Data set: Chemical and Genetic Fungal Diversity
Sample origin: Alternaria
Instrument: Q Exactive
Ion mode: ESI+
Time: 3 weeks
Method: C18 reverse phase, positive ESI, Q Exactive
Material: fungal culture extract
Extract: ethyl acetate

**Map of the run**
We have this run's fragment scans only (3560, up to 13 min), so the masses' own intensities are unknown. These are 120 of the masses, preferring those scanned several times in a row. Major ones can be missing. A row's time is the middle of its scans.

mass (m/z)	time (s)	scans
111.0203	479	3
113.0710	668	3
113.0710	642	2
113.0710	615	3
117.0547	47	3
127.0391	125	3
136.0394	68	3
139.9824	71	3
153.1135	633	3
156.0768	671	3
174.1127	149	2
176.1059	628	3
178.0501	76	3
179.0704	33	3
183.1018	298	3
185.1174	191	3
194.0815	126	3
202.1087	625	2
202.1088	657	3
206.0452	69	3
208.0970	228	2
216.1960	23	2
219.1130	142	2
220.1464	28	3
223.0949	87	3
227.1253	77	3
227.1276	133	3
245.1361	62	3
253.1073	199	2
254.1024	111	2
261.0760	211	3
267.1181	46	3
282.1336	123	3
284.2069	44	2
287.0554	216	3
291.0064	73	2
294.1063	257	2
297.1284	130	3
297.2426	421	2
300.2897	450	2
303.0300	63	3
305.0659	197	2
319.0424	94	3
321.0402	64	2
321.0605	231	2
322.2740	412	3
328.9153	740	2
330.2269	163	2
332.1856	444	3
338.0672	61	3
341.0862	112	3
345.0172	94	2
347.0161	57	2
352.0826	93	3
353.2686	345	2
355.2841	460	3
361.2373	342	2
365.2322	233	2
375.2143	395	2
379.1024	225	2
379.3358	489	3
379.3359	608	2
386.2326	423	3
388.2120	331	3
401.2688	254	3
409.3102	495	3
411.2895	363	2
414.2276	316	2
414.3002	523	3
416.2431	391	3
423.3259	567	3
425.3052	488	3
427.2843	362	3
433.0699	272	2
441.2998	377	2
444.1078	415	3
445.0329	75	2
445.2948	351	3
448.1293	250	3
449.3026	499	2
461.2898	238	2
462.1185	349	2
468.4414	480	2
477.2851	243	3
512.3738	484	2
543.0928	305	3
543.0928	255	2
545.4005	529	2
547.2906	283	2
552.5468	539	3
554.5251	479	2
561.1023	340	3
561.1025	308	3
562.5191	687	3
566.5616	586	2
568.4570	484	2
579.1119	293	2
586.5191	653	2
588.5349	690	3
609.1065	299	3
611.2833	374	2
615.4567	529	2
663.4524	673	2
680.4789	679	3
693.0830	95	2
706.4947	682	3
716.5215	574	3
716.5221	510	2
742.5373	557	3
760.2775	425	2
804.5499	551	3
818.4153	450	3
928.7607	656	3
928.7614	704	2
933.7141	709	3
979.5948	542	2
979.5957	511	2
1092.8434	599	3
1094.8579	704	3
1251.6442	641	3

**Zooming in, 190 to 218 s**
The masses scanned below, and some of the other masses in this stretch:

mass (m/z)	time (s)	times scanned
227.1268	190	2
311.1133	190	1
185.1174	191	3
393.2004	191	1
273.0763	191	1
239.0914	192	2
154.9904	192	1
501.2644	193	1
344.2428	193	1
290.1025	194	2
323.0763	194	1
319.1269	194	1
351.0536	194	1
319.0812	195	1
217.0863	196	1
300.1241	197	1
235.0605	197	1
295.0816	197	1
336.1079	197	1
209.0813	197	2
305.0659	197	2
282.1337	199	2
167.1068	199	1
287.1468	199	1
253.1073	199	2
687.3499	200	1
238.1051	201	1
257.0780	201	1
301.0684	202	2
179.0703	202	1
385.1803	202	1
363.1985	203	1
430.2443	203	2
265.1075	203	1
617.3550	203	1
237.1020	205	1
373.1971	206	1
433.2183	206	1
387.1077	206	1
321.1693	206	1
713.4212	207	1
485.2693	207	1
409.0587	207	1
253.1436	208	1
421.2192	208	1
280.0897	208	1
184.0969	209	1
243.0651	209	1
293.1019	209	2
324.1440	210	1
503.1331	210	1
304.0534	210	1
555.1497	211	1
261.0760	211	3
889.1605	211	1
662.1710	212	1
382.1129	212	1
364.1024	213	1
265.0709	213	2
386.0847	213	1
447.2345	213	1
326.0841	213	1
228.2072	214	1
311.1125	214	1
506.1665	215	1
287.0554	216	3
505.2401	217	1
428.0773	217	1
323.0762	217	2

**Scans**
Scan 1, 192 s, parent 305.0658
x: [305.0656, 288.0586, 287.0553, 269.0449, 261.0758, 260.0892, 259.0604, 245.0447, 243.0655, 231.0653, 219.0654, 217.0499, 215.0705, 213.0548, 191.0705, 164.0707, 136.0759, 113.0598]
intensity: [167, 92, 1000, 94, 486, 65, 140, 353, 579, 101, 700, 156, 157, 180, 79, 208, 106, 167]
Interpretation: The ion is C15H13O7+. Estimated probability 1.00.
Peaks:
191.0705 C11H11O3+ (loss of C4H2O4)
213.0548 C13H9O3+ (loss of C2H4O4)
215.0705 C13H11O3+ (loss of C2H2O4)
217.0499 C12H9O4+ (loss of C3H4O3)
219.0654 C12H11O4+ (loss of C3H2O3)
231.0653 C13H11O4+ (loss of C2H2O3)
243.0655 C14H11O4+ (loss of CH2O3)
245.0447 C13H9O5+ (loss of C2H4O2)
259.0604 C14H11O5+ (loss of CH2O2)
261.0758 C14H13O5+ (loss of CO2)
269.0449 C15H9O5+ (loss of 2 H2O)
287.0553 C15H11O6+ (loss of H2O)
305.0656 C15H13O7+ (precursor)

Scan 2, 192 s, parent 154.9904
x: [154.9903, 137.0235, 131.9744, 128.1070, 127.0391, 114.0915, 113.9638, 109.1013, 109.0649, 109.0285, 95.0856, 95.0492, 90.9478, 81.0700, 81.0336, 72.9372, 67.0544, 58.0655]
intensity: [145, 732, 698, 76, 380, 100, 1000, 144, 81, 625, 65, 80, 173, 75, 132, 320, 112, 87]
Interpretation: Probably not a sample metabolite as such: iron adduct ion, FeC4H7N2O+. Estimated probability 0.93.

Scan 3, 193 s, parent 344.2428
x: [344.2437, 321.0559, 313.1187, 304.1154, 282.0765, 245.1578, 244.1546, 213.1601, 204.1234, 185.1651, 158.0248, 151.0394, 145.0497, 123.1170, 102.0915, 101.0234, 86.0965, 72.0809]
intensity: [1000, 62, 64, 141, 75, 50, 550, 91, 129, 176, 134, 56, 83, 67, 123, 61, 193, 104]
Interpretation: Likely formula C18H33NO5 ([M+H]+, ion C18H34NO5+). Estimated probability 0.90. Class: Fatty Acyls. A better scan would help confirm this.
Peaks:
72.0809 C4H10N+
86.0965 C5H12N+
101.0234 C4H5O3+
102.0915 C5H12NO+
123.1170 C9H15+
145.0497 C6H9O4+ (loss of C12H25NO)
151.0394 C8H7O3+
204.1234 C9H18NO4+ (loss of C9H16O)
244.1546 C12H22NO4+ (loss of C6H12O)
344.2437 C18H34NO5+ (precursor)
Ranked candidates for C18H33NO5 [M+H]+:
CCCOC(=O)CCC(=O)OC1CC(C)(C)N(CCO)C(C)(C)C1 (in silico) 0.06
CC(C)OC(=O)CCC(=O)OC1CC(C)(C)N(CCO)C(C)(C)C1 (in silico) 0.04
none of these 0.90

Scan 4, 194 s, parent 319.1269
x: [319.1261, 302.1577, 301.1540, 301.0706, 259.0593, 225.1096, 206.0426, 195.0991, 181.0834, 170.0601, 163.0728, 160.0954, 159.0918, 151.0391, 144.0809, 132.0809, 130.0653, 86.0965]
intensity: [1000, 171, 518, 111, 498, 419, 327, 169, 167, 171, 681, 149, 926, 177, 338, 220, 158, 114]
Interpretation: Likely formula C14H20N2O5 ([M+Na]+, ion C14H20N2NaO5+). A better scan would help confirm this. Estimated probability 0.72.
Peaks:
86.0965 C5H12N+
130.0653 C9H8N+ (loss of C5H12NNaO5)
132.0809 C9H10N+ (loss of C5H10NNaO5)
144.0809 C10H10N+ (loss of C4H10NNaO5)
151.0391 C8H7O3+ (loss of C6H13N2NaO2)
159.0918 C10H11N2+ (loss of C4H9NaO5)
163.0728 C8H12NaO2+ (loss of C6H8N2O3)
170.0601 C11H8NO+
181.0834 C8H14NaO3+ (loss of C6H6N2O2)
195.0991 C9H16NaO3+ (loss of C5H4N2O2)
206.0426 C8H9NNaO4+ (loss of C6H11NO)
225.1096 C10H18NaO4+ (loss of C4H2N2O)
319.1261 C14H20N2NaO5+ (precursor)

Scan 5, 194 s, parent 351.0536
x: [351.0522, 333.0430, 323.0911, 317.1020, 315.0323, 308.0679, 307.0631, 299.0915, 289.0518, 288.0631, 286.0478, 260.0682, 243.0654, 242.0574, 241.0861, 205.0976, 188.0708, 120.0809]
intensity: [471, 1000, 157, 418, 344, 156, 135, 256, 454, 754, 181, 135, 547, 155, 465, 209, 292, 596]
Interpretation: Mass differences fit H2O to 333.0430, 2 H2O to 315.0323, CO2 to 307.0631. Low-mass fragments fit 120.0809 C8H10N+. Commonly read as 120.0809 (phenylalanine immonium), though other structures fit.

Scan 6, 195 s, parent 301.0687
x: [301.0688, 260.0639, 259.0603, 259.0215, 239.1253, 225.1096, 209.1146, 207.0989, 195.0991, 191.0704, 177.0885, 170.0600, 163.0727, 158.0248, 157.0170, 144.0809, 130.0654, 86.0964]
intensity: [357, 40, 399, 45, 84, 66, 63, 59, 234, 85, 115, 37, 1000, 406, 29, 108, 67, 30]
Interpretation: Low-mass fragments fit 130.0654 C9H8N+.

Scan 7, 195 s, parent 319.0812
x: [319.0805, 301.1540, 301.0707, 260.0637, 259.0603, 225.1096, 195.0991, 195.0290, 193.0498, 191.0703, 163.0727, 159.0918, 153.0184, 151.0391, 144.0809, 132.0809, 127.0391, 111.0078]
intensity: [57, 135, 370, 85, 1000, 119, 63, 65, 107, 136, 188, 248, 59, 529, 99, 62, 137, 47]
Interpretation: Likely SEK-4b, Cc1cc(O)cc2c1C(=O)CC(O)(Cc1cc(O)cc(=O)o1)O2 (C16H14O7, [M+H]+). Estimated probability 0.84.
Peaks:
111.0078 C5H3O3+ (*c1cc(O)cc(=O)o1)
127.0391 C6H7O3+ (*Cc1cc(O)cc(=O)o1)
151.0391 C8H7O3+ (loss of C8H8O4)
153.0184 C7H5O4+ (loss of C9H10O3)
191.0703 C11H11O3+ (loss of C5H4O4)
193.0498 C10H9O4+ (*C1(O)CC(=O)c2c(C)cc(O)cc2O1)
195.0290 C9H7O5+ (loss of C7H8O2)
259.0603 C14H11O5+ (loss of C2H4O2)
301.0707 C16H13O6+ (loss of H2O)
319.0805 C16H15O7+ (precursor)
Ranked candidates for C16H14O7 [M+H]+:
SEK-4b, Cc1cc(O)cc2c1C(=O)CC(O)(Cc1cc(O)cc(=O)o1)O2 0.84
CC1(O)CC(=O)c2c(Cc3cc(O)cc(=O)o3)cc(O)cc2O1 0.03
none of these 0.13

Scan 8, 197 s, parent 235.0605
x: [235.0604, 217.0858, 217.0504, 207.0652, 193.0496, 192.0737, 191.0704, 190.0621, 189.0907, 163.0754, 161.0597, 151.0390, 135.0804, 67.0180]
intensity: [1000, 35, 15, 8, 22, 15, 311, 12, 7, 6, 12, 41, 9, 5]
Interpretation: Likely formula C12H10O5 ([M+H]+, ion C12H11O5+). Estimated probability 1.00.
Peaks:
151.0390 C8H7O3+ (loss of C4H4O2)
191.0704 C11H11O3+ (loss of CO2)
193.0496 C10H9O4+ (loss of C2H2O)
217.0504 C12H9O4+ (loss of H2O)
235.0604 C12H11O5+ (precursor)
Ranked candidates for C12H10O5 [M+H]+:
COc1ccc2c(CC(=O)O)cc(=O)oc2c1 0.24
Cc1cc(O)cc2oc(CC(=O)O)cc(=O)c12 (in silico) 0.04
2-(7-hydroxy-8-methyl-2-oxochromen-4-yl)acetic acid, Cc1c(O)ccc2c(CC(=O)O)cc(=O)oc12 0.03
none of these 0.69

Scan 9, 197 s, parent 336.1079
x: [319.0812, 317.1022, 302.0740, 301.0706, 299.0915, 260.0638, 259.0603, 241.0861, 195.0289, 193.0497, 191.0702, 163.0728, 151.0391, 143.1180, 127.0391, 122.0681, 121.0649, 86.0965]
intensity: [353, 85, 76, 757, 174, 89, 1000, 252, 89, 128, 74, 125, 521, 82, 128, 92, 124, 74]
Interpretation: Appears at about the same time as scan 7, and the two masses fit one molecule, C16H14O7, as [M+H]+ there and [M+NH4]+ here. That would make the ion C16H18NO7+.
Peaks:
121.0649 C8H9O+
127.0391 C6H7O3+
151.0391 C8H7O3+ (loss of C8H11NO4)
191.0702 C11H11O3+ (loss of C5H7NO4)
193.0497 C10H9O4+ (loss of C6H9NO3)
195.0289 C9H7O5+ (loss of C7H11NO2)
241.0861 C15H13O3+ (loss of CH5NO4)
259.0603 C14H11O5+ (loss of C2H7NO2)
301.0706 C16H13O6+ (loss of H2O + NH3)
319.0812 C16H15O7+ (loss of NH3)

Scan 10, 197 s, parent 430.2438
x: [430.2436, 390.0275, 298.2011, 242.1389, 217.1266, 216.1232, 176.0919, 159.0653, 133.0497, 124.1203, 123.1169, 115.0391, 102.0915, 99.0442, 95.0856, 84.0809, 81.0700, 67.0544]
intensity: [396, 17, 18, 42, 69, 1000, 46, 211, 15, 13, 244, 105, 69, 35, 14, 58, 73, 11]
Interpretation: Likely COC(=O)CCC(=O)OCCN1C(C)(C)CC(OC(=O)CCC(=O)OC)CC1(C)C (C21H35NO8, [M+H]+). Estimated probability 0.78. Class: Carboxylic acids and derivatives.
Peaks:
81.0700 C6H9+
84.0809 C5H10N+ tetrahydropyridinium (piperidine type)
102.0915 C5H12NO+
115.0391 C5H7O3+ (*C(=O)CCC(=O)OC)
123.1169 C9H15+
159.0653 C7H11O4+ (*CCOC(=O)CCC(=O)OC)
176.0919 C7H14NO4+
216.1232 C10H18NO4+
242.1389 C12H20NO4+ (loss of C9H16O4)
430.2436 C21H36NO8+ (precursor)
Ranked candidates for C21H35NO8 [M+H]+:
COC(=O)CCC(=O)OCCN1C(C)(C)CC(OC(=O)CCC(=O)OC)CC1(C)C 0.78
none of these 0.22

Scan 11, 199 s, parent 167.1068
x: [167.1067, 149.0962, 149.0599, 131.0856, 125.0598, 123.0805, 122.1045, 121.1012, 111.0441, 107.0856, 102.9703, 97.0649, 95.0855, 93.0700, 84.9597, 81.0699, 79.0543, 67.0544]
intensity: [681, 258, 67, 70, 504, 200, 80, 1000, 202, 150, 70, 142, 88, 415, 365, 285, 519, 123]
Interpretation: The ion is C10H15O2+. Estimated probability 1.00.
Peaks:
67.0544 C5H7+ (loss of C5H8O2)
79.0543 C6H7+ (loss of C4H8O2)
81.0699 C6H9+ (loss of C4H6O2)
93.0700 C7H9+ (loss of C3H6O2)
95.0855 C7H11+ (loss of C3H4O2)
97.0649 C6H9O+ (loss of C4H6O)
107.0856 C8H11+ (loss of C2H4O2)
111.0441 C6H7O2+ (loss of C4H8)
121.1012 C9H13+ (loss of CH2O2)
123.0805 C8H11O+ (loss of C2H4O)
125.0598 C7H9O2+ (loss of C3H6)
131.0856 C10H11+ (loss of 2 H2O)
149.0962 C10H13O+ (loss of H2O)
167.1067 C10H15O2+ (precursor)

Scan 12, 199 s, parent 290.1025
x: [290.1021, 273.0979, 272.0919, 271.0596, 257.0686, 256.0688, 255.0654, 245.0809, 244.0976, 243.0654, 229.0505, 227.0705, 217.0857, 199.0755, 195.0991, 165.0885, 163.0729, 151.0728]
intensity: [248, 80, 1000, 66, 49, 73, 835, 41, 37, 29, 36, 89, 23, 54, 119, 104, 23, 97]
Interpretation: The ion is C15H16NO5+. Estimated probability 1.00.
Peaks:
199.0755 C13H11O2+ (loss of C2H5NO3)
227.0705 C14H11O3+ (loss of CH5NO2)
245.0809 C14H13O4+ (loss of CH3NO)
255.0654 C15H11O4+ (loss of H2O + NH3)
272.0919 C15H14NO4+ (loss of H2O)
290.1021 C15H16NO5+ (precursor)

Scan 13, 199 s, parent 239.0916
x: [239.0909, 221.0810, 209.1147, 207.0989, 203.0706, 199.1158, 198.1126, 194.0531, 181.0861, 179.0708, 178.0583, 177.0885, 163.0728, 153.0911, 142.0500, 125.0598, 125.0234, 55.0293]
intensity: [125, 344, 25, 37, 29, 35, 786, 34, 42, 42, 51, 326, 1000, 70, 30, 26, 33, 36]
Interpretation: The ion is C12H15O5+. A better scan would help confirm this. Much of the strong signal is not assigned to this ion.

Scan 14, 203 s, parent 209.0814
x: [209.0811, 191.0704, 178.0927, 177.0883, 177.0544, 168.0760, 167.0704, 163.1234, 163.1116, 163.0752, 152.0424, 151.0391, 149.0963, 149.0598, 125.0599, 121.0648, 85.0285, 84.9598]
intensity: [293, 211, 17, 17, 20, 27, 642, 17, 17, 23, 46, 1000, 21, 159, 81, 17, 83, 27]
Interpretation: Likely formula C11H12O4 ([M+H]+, ion C11H13O4+). Estimated probability 0.95.
Peaks:
85.0285 C4H5O2+ (loss of C7H8O2)
125.0599 C7H9O2+ (loss of C4H4O2)
149.0598 C9H9O2+ (loss of C2H4O2)
151.0391 C8H7O3+ (loss of C3H6O)
167.0704 C9H11O3+ (loss of C2H2O)
191.0704 C11H11O3+ (loss of H2O)
209.0811 C11H13O4+ (precursor)
Ranked candidates for C11H12O4 [M+H]+:
Cc1cc(O)cc2c1C(=O)CC(C)(O)O2 (in silico) 0.08
1-(2,4-dihydroxy-6-methylphenyl)butane-1,3-dione, CC(=O)CC(=O)c1c(C)cc(O)cc1O 0.07
2,5-dihydroxy-2,8-dimethyl-3H-chromen-4-one, Cc1ccc(O)c2c1OC(C)(O)CC2=O 0.03
2,5-dihydroxy-2,6-dimethyl-3H-chromen-4-one, Cc1ccc2c(c1O)C(=O)CC(C)(O)O2 0.03
none of these 0.79

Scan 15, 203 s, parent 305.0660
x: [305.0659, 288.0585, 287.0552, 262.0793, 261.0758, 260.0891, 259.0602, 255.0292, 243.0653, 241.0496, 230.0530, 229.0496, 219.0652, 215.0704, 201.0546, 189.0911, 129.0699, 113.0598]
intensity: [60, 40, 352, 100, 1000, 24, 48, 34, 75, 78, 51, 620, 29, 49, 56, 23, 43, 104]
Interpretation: Likely formula C15H12O7 ([M+H]+, ion C15H13O7+). Estimated probability 0.97.
Peaks:
129.0699 C10H9+ (loss of C5H4O7)
201.0546 C12H9O3+ (loss of C3H4O4)
215.0704 C13H11O3+ (loss of C2H2O4)
229.0496 C13H9O4+ (loss of C2H4O3)
241.0496 C14H9O4+ (loss of CH2O2 + H2O)
243.0653 C14H11O4+ (loss of CH2O3)
259.0602 C14H11O5+ (loss of CH2O2)
261.0758 C14H13O5+ (loss of CO2)
287.0552 C15H11O6+ (loss of H2O)
305.0659 C15H13O7+ (precursor)

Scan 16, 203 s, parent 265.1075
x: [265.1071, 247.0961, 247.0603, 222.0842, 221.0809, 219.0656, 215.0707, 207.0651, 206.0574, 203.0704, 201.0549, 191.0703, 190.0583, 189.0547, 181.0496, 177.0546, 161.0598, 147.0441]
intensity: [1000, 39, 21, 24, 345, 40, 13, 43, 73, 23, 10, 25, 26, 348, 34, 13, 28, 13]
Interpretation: The ion is C14H17O5+. Estimated probability 1.00.
Peaks:
161.0598 C10H9O2+ (loss of C4H8O3)
181.0496 C9H9O4+ (loss of C5H8O)
189.0547 C11H9O3+ (loss of C3H8O2)
191.0703 C11H11O3+ (loss of C3H6O2)
203.0704 C12H11O3+ (loss of C2H6O2)
206.0574 C11H10O4+•
207.0651 C11H11O4+ (loss of C3H6O)
219.0656 C12H11O4+ (loss of C2H6O)
221.0809 C12H13O4+ (loss of C2H4O)
247.0961 C14H15O4+ (loss of H2O)
265.1071 C14H17O5+ (precursor)

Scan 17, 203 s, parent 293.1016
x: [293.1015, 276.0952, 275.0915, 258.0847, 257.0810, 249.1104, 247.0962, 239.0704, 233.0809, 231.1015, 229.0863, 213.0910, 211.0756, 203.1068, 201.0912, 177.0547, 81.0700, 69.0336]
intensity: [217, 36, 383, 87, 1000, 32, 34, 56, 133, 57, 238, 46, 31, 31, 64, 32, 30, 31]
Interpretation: Formula C15H16O6, ion [M+H]+. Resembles Altenuene (COc1cc(O)c2c(c1)C1=CC(O)C(O)CC1(C)OC2=O) but not peak for peak; possibly an isomer. Belongs to Organoheterocyclic compounds / Benzopyrans.
Peaks:
69.0336 C4H5O+
203.1068 C13H15O2+ (loss of C2H2O4)
213.0910 C14H13O2+ (loss of CH4O4)
229.0863 C14H13O3+ (loss of CH2O2 + H2O)
231.1015 C14H15O3+ (loss of CH2O3)
239.0704 C15H11O3+ (loss of 3 H2O)
247.0962 C14H15O4+ (loss of CH2O2)
257.0810 C15H13O4+ (loss of 2 H2O)
275.0915 C15H15O5+ (loss of H2O)
293.1015 C15H17O6+ (precursor)

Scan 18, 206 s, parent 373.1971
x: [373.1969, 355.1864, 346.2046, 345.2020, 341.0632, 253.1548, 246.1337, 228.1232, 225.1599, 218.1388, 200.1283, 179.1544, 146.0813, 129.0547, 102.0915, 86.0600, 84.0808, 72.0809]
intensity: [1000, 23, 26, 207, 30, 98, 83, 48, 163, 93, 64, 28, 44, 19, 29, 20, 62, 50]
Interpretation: Likely formula C17H28N2O7 ([M+H]+, ion C17H29N2O7+). Estimated probability 0.84.
Peaks:
72.0809 C4H10N+
84.0808 C5H10N+
86.0600 C4H8NO+
102.0915 C5H12NO+
129.0547 C6H9O3+
146.0813 C6H12NO3+
179.1544 C11H19N2+ (loss of C6H10O7)
200.1283 C10H18NO3+ (loss of C7H11NO4)
218.1388 C10H20NO4+ (loss of C7H9NO3)
225.1599 C12H21N2O2+ (loss of C5H8O5)
228.1232 C11H18NO4+ (loss of C6H11NO3)
246.1337 C11H20NO5+ (loss of C6H9NO2)
253.1548 C13H21N2O3+ (loss of C4H8O4)
345.2020 C16H29N2O6+ (loss of CO)
355.1864 C17H27N2O6+ (loss of H2O)
373.1969 C17H29N2O7+ (precursor)

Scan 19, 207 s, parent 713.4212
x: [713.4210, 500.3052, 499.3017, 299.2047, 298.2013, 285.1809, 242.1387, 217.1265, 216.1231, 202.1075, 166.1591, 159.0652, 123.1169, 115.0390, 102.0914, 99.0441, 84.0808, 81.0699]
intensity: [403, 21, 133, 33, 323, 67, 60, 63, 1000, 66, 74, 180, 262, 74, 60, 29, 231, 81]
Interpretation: Best ion formula, uncertain: C36H61N2O12+. Estimated probability 0.67.
Peaks:
81.0699 C6H9+
84.0808 C5H10N+
102.0914 C5H12NO+
115.0390 C5H7O3+
123.1169 C9H15+
159.0652 C7H11O4+
166.1591 C11H20N+
202.1075 C9H16NO4+
216.1231 C10H18NO4+
242.1387 C12H20NO4+
285.1809 C14H25N2O4+
298.2013 C16H28NO4+
499.3017 C25H43N2O8+
713.4210 C36H61N2O12+ (precursor)

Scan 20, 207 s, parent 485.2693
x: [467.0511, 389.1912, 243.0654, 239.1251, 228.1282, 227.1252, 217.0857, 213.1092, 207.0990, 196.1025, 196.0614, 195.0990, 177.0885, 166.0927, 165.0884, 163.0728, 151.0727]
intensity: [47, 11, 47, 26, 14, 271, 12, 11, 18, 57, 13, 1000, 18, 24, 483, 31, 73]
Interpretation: No confident match or formula.

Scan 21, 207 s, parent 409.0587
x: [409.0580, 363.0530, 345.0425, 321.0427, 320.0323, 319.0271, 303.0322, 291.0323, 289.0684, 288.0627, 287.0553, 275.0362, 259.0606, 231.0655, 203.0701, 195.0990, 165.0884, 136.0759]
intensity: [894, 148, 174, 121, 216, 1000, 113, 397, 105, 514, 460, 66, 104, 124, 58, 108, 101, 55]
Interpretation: Likely formula C18H16O9S ([M+H]+, ion C18H17O9S+). Estimated probability 0.88.
Peaks:
203.0701 C12H11O3+
231.0655 C13H11O4+ (loss of C5H6O5S)
259.0606 C14H11O5+ (loss of C4H6O4S)
287.0553 C15H11O6+ (loss of C3H6O3S)
288.0627 C15H12O6+•
291.0323 C14H11O5S+ (loss of C4H6O4)
303.0322 C15H11O5S+ (loss of C3H6O4)
319.0271 C15H11O6S+ (loss of C3H6O3)
321.0427 C15H13O6S+ (loss of C3H4O3)
345.0425 C17H13O6S+ (loss of CH2O2 + H2O)
363.0530 C17H15O7S+ (loss of CH2O2)
409.0580 C18H17O9S+ (precursor)

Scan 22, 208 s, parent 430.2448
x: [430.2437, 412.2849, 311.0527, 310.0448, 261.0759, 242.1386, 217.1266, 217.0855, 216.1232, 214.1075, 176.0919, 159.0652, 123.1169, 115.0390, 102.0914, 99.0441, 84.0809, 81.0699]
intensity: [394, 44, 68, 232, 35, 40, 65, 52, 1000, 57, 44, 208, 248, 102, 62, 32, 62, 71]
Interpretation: Likely COC(=O)CCC(=O)OCCN1C(C)(C)CC(OC(=O)CCC(=O)OC)CC1(C)C (C21H35NO8, [M+H]+). Estimated probability 0.75.
Peaks:
81.0699 C6H9+
84.0809 C5H10N+ tetrahydropyridinium (piperidine type)
102.0914 C5H12NO+
115.0390 C5H7O3+ (*C(=O)CCC(=O)OC)
123.1169 C9H15+
159.0652 C7H11O4+ (*CCOC(=O)CCC(=O)OC)
176.0919 C7H14NO4+
214.1075 C10H16NO4+
216.1232 C10H18NO4+
217.0855 C13H13O3+
242.1386 C12H20NO4+ (loss of C9H16O4)
430.2437 C21H36NO8+ (precursor)
Ranked candidates for C21H35NO8 [M+H]+:
COC(=O)CCC(=O)OCCN1C(C)(C)CC(OC(=O)CCC(=O)OC)CC1(C)C 0.75
none of these 0.25

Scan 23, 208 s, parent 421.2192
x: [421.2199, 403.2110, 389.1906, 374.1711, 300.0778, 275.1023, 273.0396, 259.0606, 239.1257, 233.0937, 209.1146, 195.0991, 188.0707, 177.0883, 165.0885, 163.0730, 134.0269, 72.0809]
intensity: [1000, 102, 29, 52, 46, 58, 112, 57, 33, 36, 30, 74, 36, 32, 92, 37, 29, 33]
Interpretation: Low-mass fragments fit 72.0809 C4H10N+.

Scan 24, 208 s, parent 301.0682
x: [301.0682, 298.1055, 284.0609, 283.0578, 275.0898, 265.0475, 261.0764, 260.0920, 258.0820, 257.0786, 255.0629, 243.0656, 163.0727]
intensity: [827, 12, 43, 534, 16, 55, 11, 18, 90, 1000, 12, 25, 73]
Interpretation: Likely formula C14H14O6 ([M+Na]+, ion C14H14NaO6+). Estimated probability 0.97.
Peaks:
257.0786 C13H14NaO4+ (loss of CO2)
283.0578 C14H12NaO5+ (loss of H2O)
301.0682 C14H14NaO6+ (precursor)
Ranked candidates for C14H14O6 [M+Na]+:
Alternarienonic acid, COc1cc(O)c(C(=O)O)c(C2=C(C)CC(O)C2=O)c1 0.12
COc1cc(O)c2c(c1)C(C(=O)O)=C(C)CC(O)C2=O 0.03
none of these 0.85

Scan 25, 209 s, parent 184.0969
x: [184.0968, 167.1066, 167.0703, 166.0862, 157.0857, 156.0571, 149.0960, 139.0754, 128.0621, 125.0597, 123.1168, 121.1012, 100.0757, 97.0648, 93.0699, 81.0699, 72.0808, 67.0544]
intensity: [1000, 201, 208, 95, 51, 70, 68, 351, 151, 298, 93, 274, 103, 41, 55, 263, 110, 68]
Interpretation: Likely formula C9H13NO3 ([M+H]+, ion C9H14NO3+). Estimated probability 0.89.
Peaks:
67.0544 C5H7+ (loss of C4H7NO3)
72.0808 C4H10N+ (loss of C5H4O3)
81.0699 C6H9+ (loss of C3H5NO3)
93.0699 C7H9+ (loss of C2H5NO3)
97.0648 C6H9O+ (loss of C3H5NO2)
100.0757 C5H10NO+ (loss of C4H4O2)
125.0597 C7H9O2+ (loss of C2H5NO)
139.0754 C8H11O2+ (loss of CH3NO)
157.0857 C8H13O3+ (loss of HCN)
166.0862 C9H12NO2+ (loss of H2O)
167.0703 C9H11O3+ (loss of NH3)
184.0968 C9H14NO3+ (precursor)
Ranked candidates for C9H13NO3 [M+H]+:
3-Aipta, CC(=O)C1=C(O)C(C(C)C)NC1=O 0.19
none of these 0.81

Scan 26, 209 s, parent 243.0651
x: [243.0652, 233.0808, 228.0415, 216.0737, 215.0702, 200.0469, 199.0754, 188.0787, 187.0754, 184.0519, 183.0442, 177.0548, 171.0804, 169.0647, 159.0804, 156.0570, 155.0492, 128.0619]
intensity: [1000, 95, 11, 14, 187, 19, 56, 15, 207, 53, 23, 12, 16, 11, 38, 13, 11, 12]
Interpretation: Likely formula C14H10O4 ([M+H]+, ion C14H11O4+). Estimated probability 0.89.
Peaks:
155.0492 C11H7O+ (loss of C3H4O3)
159.0804 C11H11O+ (loss of C3O3)
169.0647 C12H9O+ (loss of C2H2O3)
171.0804 C12H11O+ (loss of C2O3)
177.0548 C10H9O3+ (loss of C4H2O)
183.0442 C12H7O2+ (loss of C2H4O2)
184.0519 C12H8O2+•
187.0754 C12H11O2+ (loss of C2O2)
199.0754 C13H11O2+ (loss of CO2)
215.0702 C13H11O3+ (loss of CO)
243.0652 C14H11O4+ (precursor)

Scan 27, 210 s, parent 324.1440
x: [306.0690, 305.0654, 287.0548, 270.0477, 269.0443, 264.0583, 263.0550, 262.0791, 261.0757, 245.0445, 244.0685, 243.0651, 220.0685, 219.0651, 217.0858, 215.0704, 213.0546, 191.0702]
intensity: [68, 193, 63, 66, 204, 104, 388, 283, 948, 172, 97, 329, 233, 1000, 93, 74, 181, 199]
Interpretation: Best ion formula, uncertain: C16H22NO6+. Estimated probability 0.68.
Peaks:
191.0702 C11H11O3+ (loss of C5H11NO3)
213.0546 C13H9O3+
215.0704 C13H11O3+
217.0858 C13H13O3+ (loss of C3H9NO3)
219.0651 C12H11O4+ (loss of C4H11NO2)
243.0651 C14H11O4+
261.0757 C14H13O5+

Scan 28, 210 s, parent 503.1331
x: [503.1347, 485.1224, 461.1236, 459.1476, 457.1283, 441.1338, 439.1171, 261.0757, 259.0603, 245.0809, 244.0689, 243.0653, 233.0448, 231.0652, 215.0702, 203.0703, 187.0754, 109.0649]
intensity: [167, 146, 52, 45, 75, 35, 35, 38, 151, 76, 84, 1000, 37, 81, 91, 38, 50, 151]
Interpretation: Likely formula C28H22O9 ([M+H]+, ion C28H23O9+). Estimated probability 0.75.
Peaks:
109.0649 C7H9O+
187.0754 C12H11O2+
215.0702 C13H11O3+
231.0652 C13H11O4+
243.0653 C14H11O4+
245.0809 C14H13O4+
259.0603 C14H11O5+
457.1283 C27H21O7+ (loss of CH2O2)
461.1236 C26H21O8+ (loss of C2H2O)
485.1224 C28H21O8+ (loss of H2O)
503.1347 C28H23O9+ (precursor)

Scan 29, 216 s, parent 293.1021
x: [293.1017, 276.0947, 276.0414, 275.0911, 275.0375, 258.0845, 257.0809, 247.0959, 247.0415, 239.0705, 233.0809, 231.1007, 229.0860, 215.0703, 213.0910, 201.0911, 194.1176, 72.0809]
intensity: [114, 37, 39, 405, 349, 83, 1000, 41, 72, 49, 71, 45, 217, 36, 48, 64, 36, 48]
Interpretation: Likely Altenuene, COc1cc(O)c2c(c1)C1=CC(O)C(O)CC1(C)OC2=O (C15H16O6, [M+H]+). Estimated probability 0.89.
Peaks:
201.0911 C13H13O2+ (loss of C2H4O4)
213.0910 C14H13O2+ (loss of CH4O4)
229.0860 C14H13O3+ (loss of CH2O2 + H2O)
231.1007 C14H15O3+ (loss of CH2O3)
233.0809 C13H13O4+ (loss of C2H4O2)
239.0705 C15H11O3+ (loss of 3 H2O)
247.0959 C14H15O4+ (loss of CH2O2)
257.0809 C15H13O4+ (loss of 2 H2O)
275.0911 C15H15O5+ (loss of H2O)
293.1017 C15H17O6+ (precursor)
Ranked candidates for C15H16O6 [M+H]+:
Altenuene, COc1cc(O)c2c(c1)C1=CC(O)C(O)CC1(C)OC2=O 0.89
none of these 0.11

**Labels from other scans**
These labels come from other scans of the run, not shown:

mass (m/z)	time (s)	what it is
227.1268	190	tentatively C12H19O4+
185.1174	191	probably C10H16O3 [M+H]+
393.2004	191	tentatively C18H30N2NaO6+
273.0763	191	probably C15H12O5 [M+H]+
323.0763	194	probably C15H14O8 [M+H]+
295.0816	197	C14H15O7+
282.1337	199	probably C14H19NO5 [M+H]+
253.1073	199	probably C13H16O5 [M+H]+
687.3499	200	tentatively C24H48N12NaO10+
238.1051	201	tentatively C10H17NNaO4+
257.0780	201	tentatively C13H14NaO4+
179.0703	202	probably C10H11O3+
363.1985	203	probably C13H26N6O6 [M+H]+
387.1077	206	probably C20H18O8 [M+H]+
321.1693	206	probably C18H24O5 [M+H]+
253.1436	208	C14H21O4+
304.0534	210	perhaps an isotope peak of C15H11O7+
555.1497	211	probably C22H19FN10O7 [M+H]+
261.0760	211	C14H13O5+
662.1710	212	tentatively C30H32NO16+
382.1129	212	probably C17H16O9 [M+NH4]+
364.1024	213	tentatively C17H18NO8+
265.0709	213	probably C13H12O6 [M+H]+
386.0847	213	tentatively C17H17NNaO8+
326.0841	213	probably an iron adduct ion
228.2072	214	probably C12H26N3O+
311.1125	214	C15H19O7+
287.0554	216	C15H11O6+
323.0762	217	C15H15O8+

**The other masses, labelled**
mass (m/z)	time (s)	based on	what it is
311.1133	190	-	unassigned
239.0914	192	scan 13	probably C12H15O5+ (the spectrum may be mixed)
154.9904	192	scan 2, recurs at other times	probably an iron adduct ion (perhaps background, or a peak's tail)
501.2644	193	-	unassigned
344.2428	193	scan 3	probably C18H33NO5 [M+H]+
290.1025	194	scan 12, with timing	probably [M+NH4]+ of the molecule that gives 273.0763 (C15H12O5)
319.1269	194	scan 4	probably C14H20N2O5 [M+Na]+
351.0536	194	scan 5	unassigned
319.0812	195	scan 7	likely SEK-4b, C16H14O7 [M+H]+
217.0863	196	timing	probably [M+H-2H2O]+ of the molecule that gives 253.1073 (C13H16O5)
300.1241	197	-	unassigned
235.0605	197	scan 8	probably C12H10O5 [M+H]+
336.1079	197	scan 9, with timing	probably [M+NH4]+ of the molecule that gives 319.0812 (likely SEK-4b)
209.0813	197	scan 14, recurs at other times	probably C11H12O4 [M+H]+ (perhaps background, or a peak's tail)
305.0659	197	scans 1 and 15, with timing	probably [M+H-H2O]+ of the molecule that gives 323.0763 (C15H14O8)
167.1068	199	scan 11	C10H15O2+
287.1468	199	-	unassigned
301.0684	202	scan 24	probably C14H14O6 [M+Na]+
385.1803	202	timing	probably [M+Na]+ of the molecule that gives 363.1985 (C13H26N6O6)
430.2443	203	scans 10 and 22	likely COC(=O)CCC(=O)OCCN1C(C)(C)CC(OC(=O)CCC(=O)OC)CC1(C)C, C21H35NO8 [M+H]+, usually a lab contaminant
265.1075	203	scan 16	C14H17O5+
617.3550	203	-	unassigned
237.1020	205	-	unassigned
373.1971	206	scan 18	probably C17H28N2O7 [M+H]+
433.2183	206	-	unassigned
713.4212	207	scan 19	tentatively C36H61N2O12+
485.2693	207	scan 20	unassigned
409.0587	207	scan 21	probably C18H16O9S [M+H]+
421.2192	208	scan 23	unassigned
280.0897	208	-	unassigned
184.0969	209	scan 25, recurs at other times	probably C9H13NO3 [M+H]+ (perhaps background, or a peak's tail)
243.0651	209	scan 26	probably C14H10O4 [M+H]+
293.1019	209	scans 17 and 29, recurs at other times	likely Altenuene, C15H16O6 [M+H]+ (perhaps background, or a peak's tail)
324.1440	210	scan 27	tentatively C16H22NO6+
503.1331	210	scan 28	probably C28H22O9 [M+H]+
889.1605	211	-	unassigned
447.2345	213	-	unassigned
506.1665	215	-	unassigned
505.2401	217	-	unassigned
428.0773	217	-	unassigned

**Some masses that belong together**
- At 191 s, 2 masses probably come from one molecule, C15H12O5: 273.0763 [M+H]+ and 290.1025 [M+NH4]+.
- At 194 s, 2 masses probably come from one molecule, C15H14O8: 323.0763 [M+H]+ and 305.0659 [M+H-H2O]+.
- At 195 s, 2 masses probably come from one molecule, likely SEK-4b (C16H14O7): 319.0812 [M+H]+ and 336.1079 [M+NH4]+.
- At 199 s, 2 masses probably come from one molecule, C13H16O5: 253.1073 [M+H]+ and 217.0863 [M+H-2H2O]+.
- At 203 s, 2 masses probably come from one molecule, C13H26N6O6: 363.1985 [M+H]+ and 385.1803 [M+Na]+.